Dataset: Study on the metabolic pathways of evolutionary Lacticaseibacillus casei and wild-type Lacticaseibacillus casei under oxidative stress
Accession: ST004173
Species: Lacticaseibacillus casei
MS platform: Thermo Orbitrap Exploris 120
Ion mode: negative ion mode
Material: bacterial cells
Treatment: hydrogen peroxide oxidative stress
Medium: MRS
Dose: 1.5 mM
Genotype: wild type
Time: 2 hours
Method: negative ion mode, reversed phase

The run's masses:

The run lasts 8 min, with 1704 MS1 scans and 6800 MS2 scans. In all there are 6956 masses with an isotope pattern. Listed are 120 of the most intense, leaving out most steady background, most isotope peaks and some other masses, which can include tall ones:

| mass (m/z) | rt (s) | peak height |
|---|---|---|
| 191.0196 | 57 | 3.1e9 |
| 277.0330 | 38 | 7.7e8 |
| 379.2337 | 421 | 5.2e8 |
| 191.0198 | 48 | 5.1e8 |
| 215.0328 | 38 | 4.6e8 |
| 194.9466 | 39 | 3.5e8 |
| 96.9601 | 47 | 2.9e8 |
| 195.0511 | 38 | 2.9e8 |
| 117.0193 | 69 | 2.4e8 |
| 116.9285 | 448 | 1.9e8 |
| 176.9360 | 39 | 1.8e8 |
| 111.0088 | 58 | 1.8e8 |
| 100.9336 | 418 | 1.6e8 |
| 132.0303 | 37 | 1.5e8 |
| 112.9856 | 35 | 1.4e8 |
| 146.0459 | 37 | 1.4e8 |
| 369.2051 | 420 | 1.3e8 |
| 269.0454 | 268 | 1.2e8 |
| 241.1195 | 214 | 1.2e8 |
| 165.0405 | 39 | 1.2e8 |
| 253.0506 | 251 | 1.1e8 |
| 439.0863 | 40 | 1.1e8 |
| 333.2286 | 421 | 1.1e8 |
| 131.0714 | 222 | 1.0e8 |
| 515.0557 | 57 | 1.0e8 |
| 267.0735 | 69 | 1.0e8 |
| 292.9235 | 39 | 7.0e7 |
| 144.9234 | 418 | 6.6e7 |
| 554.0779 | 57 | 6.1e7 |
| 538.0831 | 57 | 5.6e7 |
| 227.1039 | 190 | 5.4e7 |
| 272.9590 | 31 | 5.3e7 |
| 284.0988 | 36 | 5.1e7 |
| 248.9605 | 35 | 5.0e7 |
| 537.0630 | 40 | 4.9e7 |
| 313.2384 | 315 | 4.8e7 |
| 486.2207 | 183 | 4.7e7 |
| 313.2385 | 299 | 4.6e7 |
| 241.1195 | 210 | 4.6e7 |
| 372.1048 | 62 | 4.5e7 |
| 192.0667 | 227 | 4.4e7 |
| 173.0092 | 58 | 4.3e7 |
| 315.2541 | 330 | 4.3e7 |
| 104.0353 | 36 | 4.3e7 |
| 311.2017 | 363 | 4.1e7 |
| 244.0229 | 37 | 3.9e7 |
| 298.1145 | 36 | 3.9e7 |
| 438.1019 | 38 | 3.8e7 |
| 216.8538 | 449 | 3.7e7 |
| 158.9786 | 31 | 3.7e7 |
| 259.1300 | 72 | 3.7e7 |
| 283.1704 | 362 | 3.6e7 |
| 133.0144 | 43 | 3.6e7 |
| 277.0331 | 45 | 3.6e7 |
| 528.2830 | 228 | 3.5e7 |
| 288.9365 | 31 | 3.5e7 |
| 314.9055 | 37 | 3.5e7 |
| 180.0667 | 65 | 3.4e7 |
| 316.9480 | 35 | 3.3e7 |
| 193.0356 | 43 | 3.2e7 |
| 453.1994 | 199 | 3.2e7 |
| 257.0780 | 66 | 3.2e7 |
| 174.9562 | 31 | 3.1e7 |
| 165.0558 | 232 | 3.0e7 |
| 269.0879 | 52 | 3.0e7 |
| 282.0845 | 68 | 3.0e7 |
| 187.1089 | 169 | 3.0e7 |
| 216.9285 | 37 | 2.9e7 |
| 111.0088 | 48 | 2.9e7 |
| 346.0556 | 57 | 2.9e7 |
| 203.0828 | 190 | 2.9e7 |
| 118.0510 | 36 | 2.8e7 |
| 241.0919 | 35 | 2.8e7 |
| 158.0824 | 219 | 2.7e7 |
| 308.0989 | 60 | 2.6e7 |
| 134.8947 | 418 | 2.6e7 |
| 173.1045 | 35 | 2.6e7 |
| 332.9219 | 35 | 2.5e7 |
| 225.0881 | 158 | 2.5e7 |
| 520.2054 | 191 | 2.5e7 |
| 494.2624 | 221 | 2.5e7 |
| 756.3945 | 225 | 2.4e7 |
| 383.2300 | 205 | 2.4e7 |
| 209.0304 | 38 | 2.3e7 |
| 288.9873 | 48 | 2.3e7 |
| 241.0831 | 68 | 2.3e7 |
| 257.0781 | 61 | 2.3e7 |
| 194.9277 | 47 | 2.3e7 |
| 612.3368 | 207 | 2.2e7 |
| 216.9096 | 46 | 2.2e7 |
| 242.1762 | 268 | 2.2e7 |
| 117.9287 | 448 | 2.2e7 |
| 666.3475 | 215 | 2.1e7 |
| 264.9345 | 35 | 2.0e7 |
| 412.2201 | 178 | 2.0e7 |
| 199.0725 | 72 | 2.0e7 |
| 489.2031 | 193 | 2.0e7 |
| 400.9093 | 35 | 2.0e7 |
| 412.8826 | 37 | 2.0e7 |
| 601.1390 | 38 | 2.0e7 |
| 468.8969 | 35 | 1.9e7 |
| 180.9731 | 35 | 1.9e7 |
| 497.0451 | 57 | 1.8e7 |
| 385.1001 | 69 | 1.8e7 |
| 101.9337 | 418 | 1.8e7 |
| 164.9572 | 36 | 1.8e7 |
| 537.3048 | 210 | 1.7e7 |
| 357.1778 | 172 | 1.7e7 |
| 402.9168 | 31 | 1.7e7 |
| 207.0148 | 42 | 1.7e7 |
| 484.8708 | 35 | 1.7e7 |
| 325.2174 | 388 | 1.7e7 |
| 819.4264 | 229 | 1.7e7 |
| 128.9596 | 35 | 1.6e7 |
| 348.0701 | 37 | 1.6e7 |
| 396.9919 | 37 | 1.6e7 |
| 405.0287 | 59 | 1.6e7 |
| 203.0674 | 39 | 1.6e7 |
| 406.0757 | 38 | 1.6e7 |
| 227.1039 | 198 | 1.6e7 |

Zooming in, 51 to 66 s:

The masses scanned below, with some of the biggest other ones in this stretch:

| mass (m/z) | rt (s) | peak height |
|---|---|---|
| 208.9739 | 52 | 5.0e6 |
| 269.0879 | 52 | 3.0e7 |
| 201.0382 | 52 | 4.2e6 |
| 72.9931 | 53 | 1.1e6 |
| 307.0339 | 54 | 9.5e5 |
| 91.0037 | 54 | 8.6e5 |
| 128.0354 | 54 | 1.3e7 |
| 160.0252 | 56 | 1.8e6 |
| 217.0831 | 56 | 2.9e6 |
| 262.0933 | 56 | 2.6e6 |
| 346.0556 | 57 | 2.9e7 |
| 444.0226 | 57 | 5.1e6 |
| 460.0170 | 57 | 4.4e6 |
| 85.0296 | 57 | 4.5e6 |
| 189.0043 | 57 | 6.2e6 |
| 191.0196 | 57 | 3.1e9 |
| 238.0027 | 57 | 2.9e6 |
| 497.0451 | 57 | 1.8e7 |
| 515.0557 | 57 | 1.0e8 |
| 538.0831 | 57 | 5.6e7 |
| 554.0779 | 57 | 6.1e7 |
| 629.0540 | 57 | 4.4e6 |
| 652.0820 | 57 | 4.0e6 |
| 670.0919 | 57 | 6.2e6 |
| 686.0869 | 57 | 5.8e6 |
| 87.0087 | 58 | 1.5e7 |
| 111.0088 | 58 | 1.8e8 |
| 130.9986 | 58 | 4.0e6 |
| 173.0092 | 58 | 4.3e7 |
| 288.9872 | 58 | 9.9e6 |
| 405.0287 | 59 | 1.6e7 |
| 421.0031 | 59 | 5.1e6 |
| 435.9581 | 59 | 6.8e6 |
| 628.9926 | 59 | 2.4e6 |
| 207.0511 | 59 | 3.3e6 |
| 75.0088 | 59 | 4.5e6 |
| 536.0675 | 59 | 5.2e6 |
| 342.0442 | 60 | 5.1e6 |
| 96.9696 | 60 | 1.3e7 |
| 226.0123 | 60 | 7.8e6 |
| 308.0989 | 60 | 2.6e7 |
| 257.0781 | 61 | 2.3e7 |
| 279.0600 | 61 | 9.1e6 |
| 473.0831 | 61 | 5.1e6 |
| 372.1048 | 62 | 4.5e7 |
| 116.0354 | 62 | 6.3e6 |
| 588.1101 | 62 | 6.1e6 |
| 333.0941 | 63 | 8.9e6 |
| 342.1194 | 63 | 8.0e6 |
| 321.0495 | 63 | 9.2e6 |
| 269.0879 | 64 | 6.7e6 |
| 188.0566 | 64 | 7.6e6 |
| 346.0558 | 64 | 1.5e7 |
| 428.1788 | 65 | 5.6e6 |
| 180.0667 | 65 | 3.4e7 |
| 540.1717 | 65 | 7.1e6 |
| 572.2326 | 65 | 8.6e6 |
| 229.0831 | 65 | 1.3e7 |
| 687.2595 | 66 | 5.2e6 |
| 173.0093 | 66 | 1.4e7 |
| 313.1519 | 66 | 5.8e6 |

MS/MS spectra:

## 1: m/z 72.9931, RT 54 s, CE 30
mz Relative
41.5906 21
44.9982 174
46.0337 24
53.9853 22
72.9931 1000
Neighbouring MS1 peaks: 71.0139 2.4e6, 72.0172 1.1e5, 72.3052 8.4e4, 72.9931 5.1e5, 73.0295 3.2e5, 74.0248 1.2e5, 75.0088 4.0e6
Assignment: The ion is C2HO3-. Possibly formed in the source. Confidence 1.00.
Assigned peaks:
- m/z 72.9931 C2HO3- precursor
- m/z 44.9982 CHO2- loss of CO

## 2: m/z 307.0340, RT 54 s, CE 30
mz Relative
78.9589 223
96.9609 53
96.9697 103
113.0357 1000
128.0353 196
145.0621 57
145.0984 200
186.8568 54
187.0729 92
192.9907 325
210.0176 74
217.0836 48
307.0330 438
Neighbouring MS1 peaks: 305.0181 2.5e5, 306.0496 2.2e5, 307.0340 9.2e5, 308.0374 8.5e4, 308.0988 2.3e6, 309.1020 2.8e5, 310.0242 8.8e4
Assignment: Tentative composition C9H12N2O8P-. Confidence 0.85.
Assigned peaks:
- m/z 307.0330 C9H12N2O8P- precursor
- m/z 210.0176 C5H9NO6P- loss of C4H3NO2
- m/z 192.9907 C5H6O6P-
- m/z 187.0729 C7H11N2O4-
- m/z 145.0621 C5H9N2O3-
- m/z 128.0353 C5H6NO3-
- m/z 113.0357 C4H5N2O2-
- m/z 96.9697 H2O4P-
- m/z 78.9589 O3P-

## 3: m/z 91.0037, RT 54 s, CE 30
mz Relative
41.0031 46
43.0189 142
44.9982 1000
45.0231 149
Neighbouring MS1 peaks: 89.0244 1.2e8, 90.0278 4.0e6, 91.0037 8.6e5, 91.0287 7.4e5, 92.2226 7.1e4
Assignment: The ion is C2H3O4-. This ion alone may not settle the call. Confidence 0.98.
Assigned peaks:
- m/z 44.9982 CHO2- loss of CH2O2

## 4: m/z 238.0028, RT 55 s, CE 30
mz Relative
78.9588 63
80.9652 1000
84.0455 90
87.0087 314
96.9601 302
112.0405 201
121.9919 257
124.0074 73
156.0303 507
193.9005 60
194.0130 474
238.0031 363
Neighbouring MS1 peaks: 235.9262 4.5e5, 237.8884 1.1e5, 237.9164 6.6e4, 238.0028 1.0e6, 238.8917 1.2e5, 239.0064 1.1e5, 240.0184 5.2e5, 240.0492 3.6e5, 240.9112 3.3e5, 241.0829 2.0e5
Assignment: Likely formula C6H9NO7S ([M-H]-, ion C6H8NO7S-). Confidence 0.99.
Candidates for C6H9NO7S [M-H]-, with the chance of each:
- CC(=O)C(=O)NC(CS(=O)(=O)O)C(=O)O (in silico) (13%)
- CC(NC(=O)C1OC1C(=O)O)S(=O)(=O)O (in silico) (5%)
- 2-(aminomethyl)-4,7-dioxo-1,3-dioxepane-2-sulfonic acid, NCC1(S(=O)(=O)O)OC(=O)CCC(=O)O1 (3%)
- not listed (79%)
Assigned peaks:
- m/z 238.0031 C6H8NO7S- precursor
- m/z 194.0130 C5H8NO5S- loss of CO2
- m/z 156.0303 C6H6NO4- loss of H2O3S
- m/z 124.0074 C2H6NO3S-
- m/z 121.9919 C2H4NO3S-
- m/z 112.0405 C5H6NO2-
- m/z 96.9601 HO4S-
- m/z 87.0087 C3H3O3-
- m/z 84.0455 C4H6NO-
- m/z 80.9652 HO3S-

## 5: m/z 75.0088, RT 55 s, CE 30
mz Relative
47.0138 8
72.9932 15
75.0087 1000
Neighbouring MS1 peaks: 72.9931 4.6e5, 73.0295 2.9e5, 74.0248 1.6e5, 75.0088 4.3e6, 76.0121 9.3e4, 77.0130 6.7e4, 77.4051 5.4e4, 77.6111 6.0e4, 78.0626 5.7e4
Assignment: The ion is C2H3O3-. Possibly formed in the source.

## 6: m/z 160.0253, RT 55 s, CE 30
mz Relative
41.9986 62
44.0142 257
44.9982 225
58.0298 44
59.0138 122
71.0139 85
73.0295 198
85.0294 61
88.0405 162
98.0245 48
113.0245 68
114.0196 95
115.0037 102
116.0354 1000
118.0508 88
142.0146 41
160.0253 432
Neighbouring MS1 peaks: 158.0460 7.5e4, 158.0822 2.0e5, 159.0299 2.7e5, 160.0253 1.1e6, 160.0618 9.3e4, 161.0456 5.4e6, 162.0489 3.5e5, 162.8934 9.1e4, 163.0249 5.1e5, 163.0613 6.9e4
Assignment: The ion is C5H6NO5-. Confidence 1.00. Class: Carboxylic acids and derivatives.
Assigned peaks:
- m/z 160.0253 C5H6NO5- precursor
- m/z 142.0146 C5H4NO4- loss of H2O
- m/z 116.0354 C4H6NO3- loss of CO2
- m/z 115.0037 C4H3O4- loss of CH3NO
- m/z 114.0196 C4H4NO3- loss of CH2O2
- m/z 98.0245 C4H4NO2- loss of CH2O3
- m/z 88.0405 C3H6NO2- loss of C2O3
- m/z 85.0294 C4H5O2- loss of CHNO3
- m/z 73.0295 C3H5O2- loss of C2HNO3
- m/z 71.0139 C3H3O2- loss of C2H3NO3
- m/z 59.0138 C2H3O2-
- m/z 58.0298 C2H4NO-
- m/z 44.9982 CHO2-
- m/z 44.0142 CH2NO-
- m/z 41.9986 CNO-

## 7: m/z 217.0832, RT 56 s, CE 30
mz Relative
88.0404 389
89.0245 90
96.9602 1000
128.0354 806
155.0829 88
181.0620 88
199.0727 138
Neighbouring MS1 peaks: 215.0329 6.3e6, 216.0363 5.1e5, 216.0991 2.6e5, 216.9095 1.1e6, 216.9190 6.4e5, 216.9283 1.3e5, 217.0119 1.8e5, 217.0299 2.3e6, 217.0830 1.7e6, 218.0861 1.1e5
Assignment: The ion is C8H13N2O5-. Confidence 1.00. The spectrum may be mixed.
Assigned peaks:
- m/z 199.0727 C8H11N2O4- loss of H2O
- m/z 181.0620 C8H9N2O3- loss of 2 H2O
- m/z 155.0829 C7H11N2O2- loss of CH2O3
- m/z 128.0354 C5H6NO3- loss of C3H7NO2
- m/z 89.0245 C3H5O3-
- m/z 88.0404 C3H6NO2-

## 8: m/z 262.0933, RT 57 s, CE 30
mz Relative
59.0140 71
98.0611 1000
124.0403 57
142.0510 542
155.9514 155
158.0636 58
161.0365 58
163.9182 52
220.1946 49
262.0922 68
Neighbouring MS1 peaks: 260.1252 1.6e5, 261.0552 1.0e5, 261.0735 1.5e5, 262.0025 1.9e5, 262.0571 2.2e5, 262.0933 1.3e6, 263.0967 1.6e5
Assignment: Likely formula C10H17NO7 ([M-H]-, ion C10H16NO7-). Confidence 0.96.
Assigned peaks:
- m/z 262.0922 C10H16NO7- precursor
- m/z 142.0510 C6H8NO3-
- m/z 124.0403 C6H6NO2-
- m/z 98.0611 C5H8NO-
- m/z 59.0140 C2H3O2-

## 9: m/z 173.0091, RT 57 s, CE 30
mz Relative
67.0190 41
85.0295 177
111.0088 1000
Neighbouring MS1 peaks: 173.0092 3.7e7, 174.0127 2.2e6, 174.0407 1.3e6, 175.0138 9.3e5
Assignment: Likely formula C6H6O6 ([M-H]-, ion C6H5O6-). Confidence 0.94.
Candidates, with the chance of each:
- 4-hydroxy-2,6-dioxooxane-4-carboxylic acid, O=C1CC(O)(C(=O)O)CC(=O)O1 as [M-H]- (in silico) (9%)
- Citric acid, O=C(O)CC(O)(CC(=O)O)C(=O)O as [M-H-H2O]- (8%)
- 5-oxooxolane-2,3-dicarboxylic acid, O=C1CC(C(=O)O)C(C(=O)O)O1 as [M-H]- (8%)
- Aconitic acid, O=C(O)C=C(CC(=O)O)C(=O)O as [M-H]- (7%)
- 2-(3-hydroxy-2,5-dioxooxolan-3-yl)acetic acid, O=C(O)CC1(O)CC(=O)OC1=O as [M-H]- (in silico) (3%)
- not listed (65%)
Assigned peaks:
- m/z 111.0088 C5H3O3- loss of CH2O3
- m/z 85.0295 C4H5O2- loss of C2O4
- m/z 67.0190 C4H3O-

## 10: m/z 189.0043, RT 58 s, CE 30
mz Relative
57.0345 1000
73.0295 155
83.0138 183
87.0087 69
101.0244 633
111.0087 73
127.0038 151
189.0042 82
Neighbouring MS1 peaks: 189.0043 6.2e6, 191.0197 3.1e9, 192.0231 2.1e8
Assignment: The ion is C6H5O7-. Confidence 1.00. Class: Carboxylic acids and derivatives.
Assigned peaks:
- m/z 189.0042 C6H5O7- precursor
- m/z 127.0038 C5H3O4- loss of CH2O3
- m/z 111.0087 C5H3O3- loss of CH2O4
- m/z 101.0244 C4H5O3- loss of C2O4
- m/z 87.0087 C3H3O3-
- m/z 83.0138 C4H3O2-
- m/z 73.0295 C3H5O2-
- m/z 57.0345 C3H5O-

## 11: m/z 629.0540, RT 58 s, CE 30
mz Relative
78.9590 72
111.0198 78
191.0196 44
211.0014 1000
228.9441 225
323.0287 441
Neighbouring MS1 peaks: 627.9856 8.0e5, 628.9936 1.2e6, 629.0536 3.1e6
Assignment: Likely formula C18H24N4O17P2 ([M-H]-, ion C18H23N4O17P2-). Confidence 0.76.
Assigned peaks:
- m/z 323.0287 C9H12N2O9P-
- m/z 211.0014 C5H8O7P-
- m/z 191.0196 C6H7O7-
- m/z 111.0198 C4H3N2O2-
- m/z 78.9590 O3P-

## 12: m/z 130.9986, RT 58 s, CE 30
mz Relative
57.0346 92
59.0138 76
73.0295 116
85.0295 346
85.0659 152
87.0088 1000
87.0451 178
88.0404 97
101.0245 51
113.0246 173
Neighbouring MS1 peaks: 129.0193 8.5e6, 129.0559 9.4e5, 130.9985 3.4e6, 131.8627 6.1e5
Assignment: Likely formula C4H4O5 ([M-H]-, ion C4H3O5-). Confidence 0.98.
Assigned peaks:
- m/z 87.0088 C3H3O3- loss of CO2
- m/z 59.0138 C2H3O2- loss of C2O3

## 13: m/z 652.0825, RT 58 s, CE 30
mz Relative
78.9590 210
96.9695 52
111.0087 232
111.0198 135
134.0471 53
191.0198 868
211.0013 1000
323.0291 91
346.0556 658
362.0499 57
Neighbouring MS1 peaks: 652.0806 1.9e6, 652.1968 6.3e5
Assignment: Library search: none. Tentative formulas, best first: C19H24N7O15P2-, score 0.47. Small ions: 134.0471 C5H4N5-, 111.0198 C4H3N2O2-, 111.0087 C5H3O3-.

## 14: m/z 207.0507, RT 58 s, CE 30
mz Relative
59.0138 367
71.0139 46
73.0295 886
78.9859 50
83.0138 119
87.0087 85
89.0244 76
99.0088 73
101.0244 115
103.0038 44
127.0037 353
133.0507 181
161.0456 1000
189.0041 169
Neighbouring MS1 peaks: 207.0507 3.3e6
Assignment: The ion is C7H11O7-. Confidence 1.00.
Assigned peaks:
- m/z 161.0456 C6H9O5- loss of CH2O2
- m/z 133.0507 C5H9O4- loss of C2H2O3
- m/z 127.0037 C5H3O4-
- m/z 103.0038 C3H3O4-
- m/z 101.0244 C4H5O3-
- m/z 99.0088 C4H3O3-
- m/z 89.0244 C3H5O3-
- m/z 87.0087 C3H3O3-
- m/z 83.0138 C4H3O2-
- m/z 73.0295 C3H5O2-
- m/z 71.0139 C3H3O2-
- m/z 59.0138 C2H3O2-

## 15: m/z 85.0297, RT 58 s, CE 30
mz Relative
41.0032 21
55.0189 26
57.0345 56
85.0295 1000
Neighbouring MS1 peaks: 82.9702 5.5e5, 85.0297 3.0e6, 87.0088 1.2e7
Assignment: Comes out with scan 9, whose fragments include this mass, so it may be a piece formed before the scan. Going by this scan only: The ion is C4H5O2-. Possibly formed in the source. Confidence 1.00.
Assigned peaks:
- m/z 85.0295 C4H5O2- precursor
- m/z 57.0345 C3H5O- loss of CO
- m/z 55.0189 C3H3O- loss of CH2O
- m/z 41.0032 C2HO- loss of C2H4O

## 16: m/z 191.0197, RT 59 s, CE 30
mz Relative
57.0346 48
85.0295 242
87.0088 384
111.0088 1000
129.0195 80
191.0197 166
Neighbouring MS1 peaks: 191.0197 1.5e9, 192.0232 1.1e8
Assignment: Citric acid, C6H8O7, [M-H]-, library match (level 2). SMILES O=C(O)CC(O)(CC(=O)O)C(=O)O.
Assigned peaks:
- m/z 191.0197 C6H7O7- precursor
- m/z 129.0195 C5H5O4- loss of CH2O3
- m/z 111.0088 C5H3O3- loss of CH4O4
- m/z 87.0088 C3H3O3-
- m/z 85.0295 C4H5O2-
- m/z 57.0346 C3H5O-

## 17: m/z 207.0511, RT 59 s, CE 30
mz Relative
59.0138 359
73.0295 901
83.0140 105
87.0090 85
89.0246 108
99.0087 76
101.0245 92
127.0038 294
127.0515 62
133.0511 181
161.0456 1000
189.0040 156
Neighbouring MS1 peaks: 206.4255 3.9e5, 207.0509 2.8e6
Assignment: The ion is C7H11O7-. Confidence 1.00.
Assigned peaks:
- m/z 161.0456 C6H9O5- loss of CH2O2
- m/z 133.0511 C5H9O4- loss of C2H2O3
- m/z 127.0038 C5H3O4-
- m/z 101.0245 C4H5O3-
- m/z 99.0087 C4H3O3-
- m/z 89.0246 C3H5O3-
- m/z 87.0090 C3H3O3-
- m/z 83.0140 C4H3O2-
- m/z 73.0295 C3H5O2-
- m/z 59.0138 C2H3O2-

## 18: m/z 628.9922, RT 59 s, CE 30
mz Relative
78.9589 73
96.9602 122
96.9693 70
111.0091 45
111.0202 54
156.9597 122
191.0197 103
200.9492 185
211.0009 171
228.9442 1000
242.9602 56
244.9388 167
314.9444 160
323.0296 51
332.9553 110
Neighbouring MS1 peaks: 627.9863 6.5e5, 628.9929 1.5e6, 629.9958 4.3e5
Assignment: Likely inorganic or metal-containing ion. Confidence 0.80.

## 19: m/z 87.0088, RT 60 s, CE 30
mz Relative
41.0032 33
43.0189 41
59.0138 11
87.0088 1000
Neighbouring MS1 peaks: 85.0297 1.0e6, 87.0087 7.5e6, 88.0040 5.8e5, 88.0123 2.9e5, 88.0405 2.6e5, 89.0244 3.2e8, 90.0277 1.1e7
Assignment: Elutes with scan 16, whose fragments include this mass, so it may be a piece formed before the scan. From this scan alone: The ion is C3H3O3-. Confidence 1.00.
Assigned peaks:
- m/z 87.0088 C3H3O3- precursor
- m/z 59.0138 C2H3O2- loss of CO
- m/z 43.0189 C2H3O- loss of CO2
- m/z 41.0032 C2HO- loss of CH2O2

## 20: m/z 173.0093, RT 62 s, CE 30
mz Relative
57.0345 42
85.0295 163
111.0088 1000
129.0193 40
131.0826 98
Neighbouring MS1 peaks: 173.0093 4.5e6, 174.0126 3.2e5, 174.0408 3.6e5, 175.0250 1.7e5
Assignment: Appears at about the same time as scan 16, and together they fit one molecule, C6H8O7, as [M-H]- there and [M-H-H2O]- here. The ion is then C6H5O6-.
Candidates, with the chance of each:
- 4-hydroxy-2,6-dioxooxane-4-carboxylic acid, O=C1CC(O)(C(=O)O)CC(=O)O1 as [M-H]- (in silico) (6%)
- 5-oxooxolane-2,3-dicarboxylic acid, O=C1CC(C(=O)O)C(C(=O)O)O1 as [M-H]- (6%)
- 3-(carboxymethyl)-4-oxooxetane-2-carboxylic acid, O=C(O)CC1C(=O)OC1C(=O)O as [M-H]- (5%)
- 3,4-dihydroxyhexa-2,4-dienedioic acid, O=C(O)C=C(O)C(O)=CC(=O)O as [M-H]- (4%)
- Citric acid, O=C(O)CC(O)(CC(=O)O)C(=O)O as [M-H-H2O]- (4%)
- not listed (75%)
Assigned peaks:
- m/z 129.0193 C5H5O4- loss of CO2
- m/z 111.0088 C5H3O3- loss of CH2O3
- m/z 85.0295 C4H5O2- loss of C2O4
- m/z 57.0345 C3H5O-

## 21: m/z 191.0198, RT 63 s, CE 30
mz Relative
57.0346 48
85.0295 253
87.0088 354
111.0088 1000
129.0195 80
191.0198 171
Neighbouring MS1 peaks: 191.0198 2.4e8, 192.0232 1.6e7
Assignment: [M-H]- of Citric acid (C6H8O7); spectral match. O=C(O)CC(O)(CC(=O)O)C(=O)O.
Assigned peaks:
- m/z 191.0198 C6H7O7- precursor
- m/z 129.0195 C5H5O4- loss of CH2O3
- m/z 111.0088 C5H3O3- loss of CH4O4
- m/z 87.0088 C3H3O3-
- m/z 85.0295 C4H5O2-
- m/z 57.0346 C3H5O-

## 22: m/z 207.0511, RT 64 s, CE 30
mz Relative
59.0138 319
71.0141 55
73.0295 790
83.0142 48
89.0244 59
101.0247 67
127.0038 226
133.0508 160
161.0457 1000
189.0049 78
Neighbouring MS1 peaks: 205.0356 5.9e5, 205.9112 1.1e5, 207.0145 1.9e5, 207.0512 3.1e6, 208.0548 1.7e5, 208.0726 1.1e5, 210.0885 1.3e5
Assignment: The ion is C7H11O7-. Confidence 1.00.
Assigned peaks:
- m/z 161.0457 C6H9O5- loss of CH2O2
- m/z 133.0508 C5H9O4- loss of C2H2O3
- m/z 127.0038 C5H3O4-
- m/z 101.0247 C4H5O3-
- m/z 89.0244 C3H5O3-
- m/z 83.0142 C4H3O2-
- m/z 73.0295 C3H5O2-
- m/z 71.0141 C3H3O2-
- m/z 59.0138 C2H3O2-

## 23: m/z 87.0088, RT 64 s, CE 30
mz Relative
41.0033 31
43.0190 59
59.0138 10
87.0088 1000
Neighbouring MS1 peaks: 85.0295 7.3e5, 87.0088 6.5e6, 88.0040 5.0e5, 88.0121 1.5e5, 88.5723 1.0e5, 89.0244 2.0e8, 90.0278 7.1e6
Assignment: Elutes with scan 16, which has this ion among its fragments, so it may be a piece formed before the scan. Going by this scan only: The ion is C3H3O3-. Confidence 1.00.
Assigned peaks:
- m/z 87.0088 C3H3O3- precursor
- m/z 59.0138 C2H3O2- loss of CO
- m/z 43.0190 C2H3O- loss of CO2
- m/z 41.0033 C2HO- loss of CH2O2

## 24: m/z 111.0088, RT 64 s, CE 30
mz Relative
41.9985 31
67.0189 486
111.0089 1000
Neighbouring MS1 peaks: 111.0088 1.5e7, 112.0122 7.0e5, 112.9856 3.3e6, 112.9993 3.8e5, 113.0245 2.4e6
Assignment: Elutes with scan 16, whose fragments include this mass, so it may be a piece formed before the scan. Going by this scan only: The ion is C5H3O3-. Confidence 1.00.
Assigned peaks:
- m/z 111.0089 C5H3O3- precursor
- m/z 67.0189 C4H3O- loss of CO2

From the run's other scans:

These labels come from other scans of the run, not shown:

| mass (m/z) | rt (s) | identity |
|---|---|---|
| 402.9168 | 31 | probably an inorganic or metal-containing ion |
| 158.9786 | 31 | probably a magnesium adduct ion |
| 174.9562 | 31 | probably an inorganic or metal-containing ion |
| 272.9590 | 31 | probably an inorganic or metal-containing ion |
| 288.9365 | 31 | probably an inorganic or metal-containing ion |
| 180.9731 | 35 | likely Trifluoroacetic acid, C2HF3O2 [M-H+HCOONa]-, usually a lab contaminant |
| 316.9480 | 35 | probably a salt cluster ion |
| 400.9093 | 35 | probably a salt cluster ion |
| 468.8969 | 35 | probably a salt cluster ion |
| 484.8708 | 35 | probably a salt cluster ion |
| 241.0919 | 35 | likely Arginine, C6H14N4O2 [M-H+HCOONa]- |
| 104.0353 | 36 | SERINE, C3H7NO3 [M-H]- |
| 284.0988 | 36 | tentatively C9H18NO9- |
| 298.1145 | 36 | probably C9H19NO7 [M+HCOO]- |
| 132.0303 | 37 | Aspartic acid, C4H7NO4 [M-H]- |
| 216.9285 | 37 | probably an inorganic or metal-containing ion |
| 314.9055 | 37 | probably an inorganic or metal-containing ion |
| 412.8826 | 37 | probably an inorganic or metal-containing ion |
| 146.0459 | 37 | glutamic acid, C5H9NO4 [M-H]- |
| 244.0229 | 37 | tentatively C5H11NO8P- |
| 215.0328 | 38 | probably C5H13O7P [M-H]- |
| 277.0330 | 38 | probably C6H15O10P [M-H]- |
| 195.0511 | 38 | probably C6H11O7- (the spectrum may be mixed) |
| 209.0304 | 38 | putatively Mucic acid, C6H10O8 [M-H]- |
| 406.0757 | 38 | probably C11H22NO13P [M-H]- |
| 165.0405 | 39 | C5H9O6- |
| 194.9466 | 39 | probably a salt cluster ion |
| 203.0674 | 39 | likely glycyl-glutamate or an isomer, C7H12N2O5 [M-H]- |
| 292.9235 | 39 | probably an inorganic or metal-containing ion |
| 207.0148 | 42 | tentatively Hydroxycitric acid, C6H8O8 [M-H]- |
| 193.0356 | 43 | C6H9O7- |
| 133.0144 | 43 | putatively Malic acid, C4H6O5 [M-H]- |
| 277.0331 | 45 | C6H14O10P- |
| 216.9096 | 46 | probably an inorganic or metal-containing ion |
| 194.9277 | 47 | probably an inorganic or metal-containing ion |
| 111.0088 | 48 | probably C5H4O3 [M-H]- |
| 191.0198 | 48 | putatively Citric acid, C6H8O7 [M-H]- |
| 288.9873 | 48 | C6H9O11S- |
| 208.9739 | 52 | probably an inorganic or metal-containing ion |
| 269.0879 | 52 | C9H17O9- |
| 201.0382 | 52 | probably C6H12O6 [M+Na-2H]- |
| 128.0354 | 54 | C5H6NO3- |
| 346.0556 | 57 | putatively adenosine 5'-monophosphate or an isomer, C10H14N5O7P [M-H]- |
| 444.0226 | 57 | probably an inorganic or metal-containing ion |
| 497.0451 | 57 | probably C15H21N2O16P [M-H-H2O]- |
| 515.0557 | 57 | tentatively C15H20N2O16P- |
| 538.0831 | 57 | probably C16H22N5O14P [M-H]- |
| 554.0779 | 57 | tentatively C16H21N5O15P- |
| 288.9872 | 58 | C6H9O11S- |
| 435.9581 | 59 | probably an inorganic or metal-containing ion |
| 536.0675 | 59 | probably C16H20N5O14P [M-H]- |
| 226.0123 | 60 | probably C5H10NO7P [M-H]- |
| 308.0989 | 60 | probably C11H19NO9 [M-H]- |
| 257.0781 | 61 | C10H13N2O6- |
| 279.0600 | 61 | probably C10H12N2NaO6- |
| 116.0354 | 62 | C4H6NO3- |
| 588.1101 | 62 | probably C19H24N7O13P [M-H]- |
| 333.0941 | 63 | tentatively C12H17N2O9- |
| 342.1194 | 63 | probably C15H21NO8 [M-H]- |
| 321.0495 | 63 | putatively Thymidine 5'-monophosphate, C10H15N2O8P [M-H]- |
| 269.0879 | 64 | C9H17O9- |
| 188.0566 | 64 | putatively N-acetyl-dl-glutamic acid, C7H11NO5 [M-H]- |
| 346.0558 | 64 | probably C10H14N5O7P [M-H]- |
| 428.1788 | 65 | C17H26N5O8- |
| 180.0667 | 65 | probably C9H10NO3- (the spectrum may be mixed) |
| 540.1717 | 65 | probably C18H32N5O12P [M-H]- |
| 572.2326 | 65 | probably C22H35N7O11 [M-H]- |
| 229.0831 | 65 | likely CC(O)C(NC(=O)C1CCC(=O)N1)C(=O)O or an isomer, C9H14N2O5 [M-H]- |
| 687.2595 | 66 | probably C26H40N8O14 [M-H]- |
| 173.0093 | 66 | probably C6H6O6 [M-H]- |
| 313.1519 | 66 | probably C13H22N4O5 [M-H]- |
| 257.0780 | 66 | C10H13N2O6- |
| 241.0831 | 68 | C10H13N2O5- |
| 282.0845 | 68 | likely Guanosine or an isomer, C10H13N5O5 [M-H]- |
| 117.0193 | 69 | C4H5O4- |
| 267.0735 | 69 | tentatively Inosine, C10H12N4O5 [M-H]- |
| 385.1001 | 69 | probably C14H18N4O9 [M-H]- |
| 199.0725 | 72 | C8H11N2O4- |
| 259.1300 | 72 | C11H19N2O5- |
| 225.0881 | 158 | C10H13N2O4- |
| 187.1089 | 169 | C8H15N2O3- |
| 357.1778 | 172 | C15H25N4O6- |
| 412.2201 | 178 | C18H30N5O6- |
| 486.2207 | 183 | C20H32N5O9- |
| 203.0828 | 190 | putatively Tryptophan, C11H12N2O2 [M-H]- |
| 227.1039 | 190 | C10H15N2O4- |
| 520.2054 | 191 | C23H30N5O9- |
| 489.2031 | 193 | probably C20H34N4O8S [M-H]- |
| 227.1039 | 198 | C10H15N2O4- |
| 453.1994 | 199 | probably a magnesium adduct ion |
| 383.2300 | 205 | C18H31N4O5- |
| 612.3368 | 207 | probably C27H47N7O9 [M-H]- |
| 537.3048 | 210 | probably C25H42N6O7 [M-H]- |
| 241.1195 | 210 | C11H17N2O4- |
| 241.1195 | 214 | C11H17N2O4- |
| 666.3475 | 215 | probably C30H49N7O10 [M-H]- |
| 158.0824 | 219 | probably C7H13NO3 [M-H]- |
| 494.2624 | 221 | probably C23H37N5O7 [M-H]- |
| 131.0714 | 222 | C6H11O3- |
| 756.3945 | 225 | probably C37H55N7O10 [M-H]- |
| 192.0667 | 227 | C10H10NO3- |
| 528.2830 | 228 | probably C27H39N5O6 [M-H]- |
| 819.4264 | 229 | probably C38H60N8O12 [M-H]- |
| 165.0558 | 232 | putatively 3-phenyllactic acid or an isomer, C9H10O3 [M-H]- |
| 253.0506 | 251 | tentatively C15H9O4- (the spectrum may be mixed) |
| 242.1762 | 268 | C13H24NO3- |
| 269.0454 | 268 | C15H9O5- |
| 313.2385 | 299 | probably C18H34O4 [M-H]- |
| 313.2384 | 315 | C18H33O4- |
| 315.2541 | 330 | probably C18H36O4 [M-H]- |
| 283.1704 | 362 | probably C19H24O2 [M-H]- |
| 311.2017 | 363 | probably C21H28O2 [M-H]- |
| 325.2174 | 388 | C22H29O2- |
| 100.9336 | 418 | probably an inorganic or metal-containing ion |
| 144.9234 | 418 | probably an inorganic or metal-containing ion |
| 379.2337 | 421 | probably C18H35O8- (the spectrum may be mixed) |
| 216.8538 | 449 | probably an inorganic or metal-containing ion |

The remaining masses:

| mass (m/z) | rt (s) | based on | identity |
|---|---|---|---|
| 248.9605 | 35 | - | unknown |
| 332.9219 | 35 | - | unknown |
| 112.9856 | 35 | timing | probably [M-H]- of the molecule that gives 180.9731 (likely Trifluoroacetic acid), usually a lab contaminant |
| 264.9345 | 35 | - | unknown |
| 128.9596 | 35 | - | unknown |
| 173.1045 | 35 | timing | probably [M-H]- of the molecule that gives 241.0919 (likely Arginine) |
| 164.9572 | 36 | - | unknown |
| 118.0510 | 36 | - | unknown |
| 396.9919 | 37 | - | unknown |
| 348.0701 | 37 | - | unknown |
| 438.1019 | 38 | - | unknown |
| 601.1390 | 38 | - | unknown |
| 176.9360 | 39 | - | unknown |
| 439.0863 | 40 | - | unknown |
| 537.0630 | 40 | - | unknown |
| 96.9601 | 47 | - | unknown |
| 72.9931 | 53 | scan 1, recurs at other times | C2HO3- (perhaps background, or a peak's tail) |
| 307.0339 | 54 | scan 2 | tentatively C9H12N2O8P- |
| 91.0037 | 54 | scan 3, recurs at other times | probably C2H3O4- (perhaps background, or a peak's tail) |
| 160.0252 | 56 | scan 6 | C5H6NO5- |
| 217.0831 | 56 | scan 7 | C8H13N2O5- (the spectrum may be mixed) |
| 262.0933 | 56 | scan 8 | probably C10H17NO7 [M-H]- |
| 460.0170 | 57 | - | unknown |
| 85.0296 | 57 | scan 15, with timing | C4H5O2-, probably an in-source fragment of the molecule that gives 191.0196 (putatively Citric acid) |
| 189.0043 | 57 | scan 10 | C6H5O7- |
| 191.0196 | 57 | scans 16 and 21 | putatively Citric acid, C6H8O7 [M-H]- |
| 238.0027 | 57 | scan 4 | probably C6H9NO7S [M-H]- |
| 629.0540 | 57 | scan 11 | probably C18H24N4O17P2 [M-H]- |
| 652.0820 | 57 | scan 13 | unknown |
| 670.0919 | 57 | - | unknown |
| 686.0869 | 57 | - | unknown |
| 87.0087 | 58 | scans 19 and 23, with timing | C3H3O3-, probably an in-source fragment of the molecule that gives 191.0196 (putatively Citric acid) |
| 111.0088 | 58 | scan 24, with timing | C5H3O3-, probably an in-source fragment of the molecule that gives 191.0196 (putatively Citric acid) |
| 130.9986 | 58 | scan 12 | probably C4H4O5 [M-H]- |
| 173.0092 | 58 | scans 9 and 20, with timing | probably [M-H-H2O]- of the molecule that gives 191.0196 (putatively Citric acid) |
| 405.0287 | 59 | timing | probably [2M+Na-2H]- of the molecule that gives 191.0196 (putatively Citric acid) |
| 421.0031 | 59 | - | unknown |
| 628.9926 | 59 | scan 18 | probably an inorganic or metal-containing ion |
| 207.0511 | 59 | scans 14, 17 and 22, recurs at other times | C7H11O7- (perhaps background, or a peak's tail) |
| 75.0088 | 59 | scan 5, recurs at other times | probably C2H3O3- (perhaps background, or a peak's tail) |
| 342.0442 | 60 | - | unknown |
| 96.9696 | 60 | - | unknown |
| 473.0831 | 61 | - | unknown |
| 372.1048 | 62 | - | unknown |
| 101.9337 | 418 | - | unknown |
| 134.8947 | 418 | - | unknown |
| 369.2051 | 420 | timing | probably [M+Cl]- of the molecule that gives 379.2337 (C17H34O6) |
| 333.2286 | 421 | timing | probably [M-H]- of the molecule that gives 379.2337 (C17H34O6) |
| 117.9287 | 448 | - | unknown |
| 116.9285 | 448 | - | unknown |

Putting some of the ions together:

- At 35 s, 2 masses probably come from one molecule, likely Trifluoroacetic acid (C2HF3O2), usually a lab contaminant: 180.9731 [M-H+HCOONa]- and 112.9856 [M-H]-.
- At 35 s, 2 masses probably come from one molecule, likely Arginine (C6H14N4O2): 241.0919 [M-H+HCOONa]- and 173.1045 [M-H]-.
- At 57 s, 6 masses probably come from one molecule, putatively Citric acid (C6H8O7): 191.0196 [M-H]-, 173.0092 [M-H-H2O]-, 405.0287 [2M+Na-2H]-, 85.0296 fragment, 87.0087 fragment and 111.0088 fragment.
- At 421 s, 3 masses probably come from one molecule, C17H34O6: 379.2337 [M+HCOO]-, 333.2286 [M-H]- and 369.2051 [M+Cl]-.